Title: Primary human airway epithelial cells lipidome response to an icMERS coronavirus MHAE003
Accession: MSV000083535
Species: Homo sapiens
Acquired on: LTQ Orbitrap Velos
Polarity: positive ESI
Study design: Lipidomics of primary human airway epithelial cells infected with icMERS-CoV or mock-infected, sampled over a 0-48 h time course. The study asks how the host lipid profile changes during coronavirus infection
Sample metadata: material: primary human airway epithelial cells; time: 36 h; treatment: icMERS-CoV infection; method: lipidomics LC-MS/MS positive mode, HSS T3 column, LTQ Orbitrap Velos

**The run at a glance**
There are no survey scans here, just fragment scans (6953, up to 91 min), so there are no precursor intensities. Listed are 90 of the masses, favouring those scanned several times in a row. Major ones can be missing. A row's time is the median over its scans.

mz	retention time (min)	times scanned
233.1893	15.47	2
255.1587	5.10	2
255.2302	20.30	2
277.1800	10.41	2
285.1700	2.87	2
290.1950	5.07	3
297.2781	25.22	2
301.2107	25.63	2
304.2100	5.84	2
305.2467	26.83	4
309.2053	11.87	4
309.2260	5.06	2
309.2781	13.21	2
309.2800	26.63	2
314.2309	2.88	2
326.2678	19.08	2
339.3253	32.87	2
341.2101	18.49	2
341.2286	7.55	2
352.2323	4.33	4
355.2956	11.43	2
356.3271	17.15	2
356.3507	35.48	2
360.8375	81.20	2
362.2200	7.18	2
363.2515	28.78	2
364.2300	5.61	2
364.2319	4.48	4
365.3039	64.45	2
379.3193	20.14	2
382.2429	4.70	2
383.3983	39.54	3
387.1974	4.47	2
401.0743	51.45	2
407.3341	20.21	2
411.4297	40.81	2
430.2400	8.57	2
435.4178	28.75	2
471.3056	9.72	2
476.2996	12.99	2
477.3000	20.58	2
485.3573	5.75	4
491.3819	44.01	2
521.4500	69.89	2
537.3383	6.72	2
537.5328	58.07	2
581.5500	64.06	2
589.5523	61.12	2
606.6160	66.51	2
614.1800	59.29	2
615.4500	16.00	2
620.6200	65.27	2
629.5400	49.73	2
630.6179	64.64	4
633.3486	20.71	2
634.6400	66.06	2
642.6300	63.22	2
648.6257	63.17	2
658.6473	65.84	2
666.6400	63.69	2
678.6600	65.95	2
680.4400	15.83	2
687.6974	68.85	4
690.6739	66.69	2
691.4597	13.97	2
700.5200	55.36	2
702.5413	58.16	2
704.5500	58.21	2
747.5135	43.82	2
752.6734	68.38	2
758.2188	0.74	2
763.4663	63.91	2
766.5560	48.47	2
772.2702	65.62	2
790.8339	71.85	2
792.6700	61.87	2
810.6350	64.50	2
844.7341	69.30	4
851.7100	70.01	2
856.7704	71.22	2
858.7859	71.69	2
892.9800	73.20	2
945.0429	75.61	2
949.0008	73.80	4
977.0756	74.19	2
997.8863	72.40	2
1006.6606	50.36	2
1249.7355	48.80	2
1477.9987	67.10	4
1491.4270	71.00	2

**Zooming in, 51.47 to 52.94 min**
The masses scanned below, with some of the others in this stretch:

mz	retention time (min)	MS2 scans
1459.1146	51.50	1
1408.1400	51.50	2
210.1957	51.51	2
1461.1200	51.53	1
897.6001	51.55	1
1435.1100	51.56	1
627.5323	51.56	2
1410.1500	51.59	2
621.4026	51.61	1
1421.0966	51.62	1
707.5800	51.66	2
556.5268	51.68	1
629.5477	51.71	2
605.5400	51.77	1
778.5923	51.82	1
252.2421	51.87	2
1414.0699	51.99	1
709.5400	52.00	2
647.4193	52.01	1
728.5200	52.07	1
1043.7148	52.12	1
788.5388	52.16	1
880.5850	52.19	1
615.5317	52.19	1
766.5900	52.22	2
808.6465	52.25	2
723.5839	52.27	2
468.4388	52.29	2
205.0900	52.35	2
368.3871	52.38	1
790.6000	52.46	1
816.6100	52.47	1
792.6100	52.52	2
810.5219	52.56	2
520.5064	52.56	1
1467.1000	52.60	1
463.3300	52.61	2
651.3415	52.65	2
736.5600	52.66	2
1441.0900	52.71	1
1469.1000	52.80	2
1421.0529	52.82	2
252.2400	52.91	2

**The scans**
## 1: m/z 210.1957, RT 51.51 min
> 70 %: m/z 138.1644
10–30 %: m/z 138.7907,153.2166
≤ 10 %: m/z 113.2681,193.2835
Ion formula C12H24N3+; adduct and structure open. A better scan would help confirm this. Much of the strong signal is not assigned to this ion.

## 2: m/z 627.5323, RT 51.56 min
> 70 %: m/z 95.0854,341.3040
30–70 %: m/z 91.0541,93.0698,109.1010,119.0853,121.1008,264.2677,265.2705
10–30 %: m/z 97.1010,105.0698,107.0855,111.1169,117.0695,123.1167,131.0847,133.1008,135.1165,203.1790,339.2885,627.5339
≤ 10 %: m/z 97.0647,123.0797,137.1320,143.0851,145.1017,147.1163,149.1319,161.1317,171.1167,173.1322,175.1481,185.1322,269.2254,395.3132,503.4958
Best ion formula, uncertain: C41H71O4+. A better scan would help confirm this.
Assigned peaks:
627.5339 = C41H71O4+ precursor
395.3132 = C24H43O4+
341.3040 = C21H41O3+
339.2885 = C21H39O3+
269.2254 = C20H29+
203.1790 = C15H23+
185.1322 = C14H17+
175.1481 = C13H19+
173.1322 = C13H17+
171.1167 = C13H15+
161.1317 = C12H17+
149.1319 = C11H17+
147.1163 = C11H15+
145.1017 = C11H13+
143.0851 = C11H11+
137.1320 = C10H17+
135.1165 = C10H15+
133.1008 = C10H13+
131.0847 = C10H11+
123.1167 = C9H15+
123.0797 = C8H11O+
121.1008 = C9H13+
119.0853 = C9H11+
117.0695 = C9H9+
111.1169 = C8H15+
109.1010 = C8H13+
107.0855 = C8H11+
105.0698 = C8H9+
97.1010 = C7H13+
97.0647 = C6H9O+
95.0854 = C7H11+
93.0698 = C7H9+
91.0541 = C7H7+

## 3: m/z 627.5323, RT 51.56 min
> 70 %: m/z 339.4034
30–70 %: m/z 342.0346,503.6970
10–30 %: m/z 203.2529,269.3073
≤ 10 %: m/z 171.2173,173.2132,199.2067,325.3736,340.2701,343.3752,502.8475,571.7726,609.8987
Ion formula C41H71O4+; adduct and structure open. A better scan would help confirm this. Much of the strong signal is not assigned to this ion.

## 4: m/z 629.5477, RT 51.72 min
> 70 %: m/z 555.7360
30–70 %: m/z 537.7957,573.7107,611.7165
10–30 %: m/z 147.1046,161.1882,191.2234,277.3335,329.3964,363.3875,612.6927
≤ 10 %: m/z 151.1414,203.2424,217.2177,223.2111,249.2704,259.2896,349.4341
Ion formula C41H73O4+; adduct and structure open. A better scan would help confirm this.

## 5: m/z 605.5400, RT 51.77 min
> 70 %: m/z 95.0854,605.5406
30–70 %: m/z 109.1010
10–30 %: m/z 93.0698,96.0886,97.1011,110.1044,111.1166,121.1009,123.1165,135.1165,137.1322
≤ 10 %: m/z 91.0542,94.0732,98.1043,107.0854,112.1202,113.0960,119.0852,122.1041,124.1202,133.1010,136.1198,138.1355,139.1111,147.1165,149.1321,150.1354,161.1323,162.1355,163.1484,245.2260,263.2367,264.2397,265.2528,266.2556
Low-mass fragments fit 163.1484 C12H19+, 161.1323 C12H17+, 149.1321 C11H17+, 147.1165 C11H15+, 137.1322 C10H17+, 135.1165 C10H15+, 133.1010 C10H13+, 123.1165 C9H15+, 121.1009 C9H13+, 119.0852 C9H11+, 113.0960 C7H13O+, 111.1166 C8H15+, 109.1010 C8H13+, 107.0854 C8H11+, 97.1011 C7H13+, 95.0854 C7H11+, 93.0698 C7H9+, 91.0542 C7H7+.

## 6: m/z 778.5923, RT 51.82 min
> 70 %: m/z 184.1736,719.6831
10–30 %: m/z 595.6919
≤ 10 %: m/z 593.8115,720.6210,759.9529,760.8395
Best ion formula, uncertain: C42H85NO9P+. A better scan would help confirm this. Much of the strong signal is not assigned to this ion.

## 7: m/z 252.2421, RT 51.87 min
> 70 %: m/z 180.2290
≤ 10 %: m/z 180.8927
Ion formula C15H30N3+; adduct and structure open. A better scan would help confirm this. Much of the strong signal is not assigned to this ion.

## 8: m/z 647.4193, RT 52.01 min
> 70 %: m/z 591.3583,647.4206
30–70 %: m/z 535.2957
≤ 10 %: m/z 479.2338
Mass differences fit C4H8 to 591.3583. Tentative formulas, best first: C30H63O14+, score 0.86. The first would be C30H62O14 as [M+H]+. Assuming C30H63O14+: fragment formulas: 591.3583 C26H55O14+, 535.2957 C22H47O14+, 479.2338 C18H39O14+.

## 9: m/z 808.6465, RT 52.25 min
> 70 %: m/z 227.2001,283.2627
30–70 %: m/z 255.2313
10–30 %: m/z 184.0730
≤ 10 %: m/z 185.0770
Likely CCCCCCCCCCCCCCCC(=O)OCCOCCOCCOCCOCCOCCOCCOCCOC(=O)CCCCCCCCCCC or a close isomer (C44H86O11, [M+NH4]+). Class: Glycerolipids.
Assigned peaks:
283.2627 = C18H35O2+
255.2313 = C16H31O2+
227.2001 = C14H27O2+

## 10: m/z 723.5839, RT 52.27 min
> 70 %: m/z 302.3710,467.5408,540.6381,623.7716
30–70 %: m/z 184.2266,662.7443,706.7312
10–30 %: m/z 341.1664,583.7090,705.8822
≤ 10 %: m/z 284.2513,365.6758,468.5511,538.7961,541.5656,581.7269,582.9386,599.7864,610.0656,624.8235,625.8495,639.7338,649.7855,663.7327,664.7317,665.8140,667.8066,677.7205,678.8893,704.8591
Best ion formula, uncertain: C42H79N2O7+. A better scan would help confirm this. Much of the strong signal is not assigned to this ion.

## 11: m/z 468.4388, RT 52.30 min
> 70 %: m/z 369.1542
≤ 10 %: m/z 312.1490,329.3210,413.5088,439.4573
Ion formula C29H58NO3+; adduct and structure open. A better scan would help confirm this. Much of the strong signal is not assigned to this ion.

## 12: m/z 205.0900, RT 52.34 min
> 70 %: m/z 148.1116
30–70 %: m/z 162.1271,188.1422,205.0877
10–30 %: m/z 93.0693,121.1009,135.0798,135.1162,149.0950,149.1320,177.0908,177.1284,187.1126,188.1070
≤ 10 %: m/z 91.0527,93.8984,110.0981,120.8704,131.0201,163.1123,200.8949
Not annotated.

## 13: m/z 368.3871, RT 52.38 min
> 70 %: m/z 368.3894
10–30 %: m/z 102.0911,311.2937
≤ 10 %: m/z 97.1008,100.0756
Best ion formula, uncertain: C24H50NO+. A better scan would help confirm this.

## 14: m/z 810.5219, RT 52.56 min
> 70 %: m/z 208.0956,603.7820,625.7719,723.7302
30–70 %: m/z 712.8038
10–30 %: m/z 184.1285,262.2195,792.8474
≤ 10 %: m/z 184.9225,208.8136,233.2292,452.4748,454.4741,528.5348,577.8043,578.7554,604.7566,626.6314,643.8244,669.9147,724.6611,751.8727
Ion formula C42H78NNaO10P+; adduct and structure open. A better scan would help confirm this. Much of the strong signal is not assigned to this ion.

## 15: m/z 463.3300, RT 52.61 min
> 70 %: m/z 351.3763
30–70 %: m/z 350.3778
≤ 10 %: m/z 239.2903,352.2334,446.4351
Ion formula C30H43N2O2+; adduct and structure open. A better scan would help confirm this.

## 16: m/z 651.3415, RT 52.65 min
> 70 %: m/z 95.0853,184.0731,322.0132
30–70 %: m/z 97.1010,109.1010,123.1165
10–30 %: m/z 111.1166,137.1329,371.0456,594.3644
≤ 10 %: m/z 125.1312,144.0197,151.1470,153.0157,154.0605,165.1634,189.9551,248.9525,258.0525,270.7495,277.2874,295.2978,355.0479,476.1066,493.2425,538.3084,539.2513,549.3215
Low-mass fragments fit 165.1634 C12H21+, 137.1329 C10H17+, 123.1165 C9H15+, 111.1166 C8H15+, 109.1010 C8H13+, 97.1010 C7H13+, 95.0853 C7H11+.

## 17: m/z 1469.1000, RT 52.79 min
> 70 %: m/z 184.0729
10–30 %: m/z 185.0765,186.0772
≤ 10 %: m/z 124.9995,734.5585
Best ion formula, uncertain: C80H160NO17P2+.
Assigned peaks:
184.0729 = C5H15NO4P+
124.9995 = C2H6O4P+

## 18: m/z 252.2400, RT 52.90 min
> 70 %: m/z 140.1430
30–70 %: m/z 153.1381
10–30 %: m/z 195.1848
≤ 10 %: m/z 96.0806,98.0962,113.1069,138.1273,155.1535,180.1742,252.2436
No confident match or formula.

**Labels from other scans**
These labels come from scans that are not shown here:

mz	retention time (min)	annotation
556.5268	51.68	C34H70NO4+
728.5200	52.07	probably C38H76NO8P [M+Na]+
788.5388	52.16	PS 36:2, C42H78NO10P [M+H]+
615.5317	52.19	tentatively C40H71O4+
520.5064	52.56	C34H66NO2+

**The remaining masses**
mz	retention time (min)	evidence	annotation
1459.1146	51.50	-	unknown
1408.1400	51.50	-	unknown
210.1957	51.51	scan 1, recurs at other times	probably C12H24N3+ (the spectrum may be mixed) (perhaps background, or a peak's tail)
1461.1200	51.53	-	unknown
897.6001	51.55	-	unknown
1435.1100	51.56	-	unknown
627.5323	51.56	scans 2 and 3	tentatively C41H71O4+
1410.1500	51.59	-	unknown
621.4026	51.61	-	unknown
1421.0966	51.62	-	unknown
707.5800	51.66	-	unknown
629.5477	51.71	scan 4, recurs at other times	probably C41H73O4+ (perhaps background, or a peak's tail)
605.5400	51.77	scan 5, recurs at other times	unknown (perhaps background, or a peak's tail)
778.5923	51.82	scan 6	tentatively C42H85NO9P+ (the spectrum may be mixed)
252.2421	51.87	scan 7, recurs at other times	probably C15H30N3+ (the spectrum may be mixed) (perhaps background, or a peak's tail)
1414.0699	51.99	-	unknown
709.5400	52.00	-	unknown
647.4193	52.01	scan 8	unknown
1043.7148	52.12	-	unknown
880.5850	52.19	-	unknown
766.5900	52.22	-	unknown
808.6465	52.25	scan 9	likely CCCCCCCCCCCCCCCC(=O)OCCOCCOCCOCCOCCOCCOCCOCCOC(=O)CCCCCCCCCCC or an isomer, C44H86O11 [M+NH4]+, usually a lab contaminant
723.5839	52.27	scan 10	tentatively C42H79N2O7+ (the spectrum may be mixed)
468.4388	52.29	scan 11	probably C29H58NO3+ (the spectrum may be mixed)
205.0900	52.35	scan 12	unknown
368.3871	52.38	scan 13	tentatively C24H50NO+
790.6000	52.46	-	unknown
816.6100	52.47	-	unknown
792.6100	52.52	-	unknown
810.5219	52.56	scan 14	probably C42H78NNaO10P+ (the spectrum may be mixed)
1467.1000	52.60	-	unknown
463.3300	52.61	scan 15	probably C30H43N2O2+
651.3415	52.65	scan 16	unknown
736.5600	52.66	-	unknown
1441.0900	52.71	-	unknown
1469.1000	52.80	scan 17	tentatively C80H160NO17P2+
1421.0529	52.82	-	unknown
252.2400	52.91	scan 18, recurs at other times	unknown (perhaps background, or a peak's tail)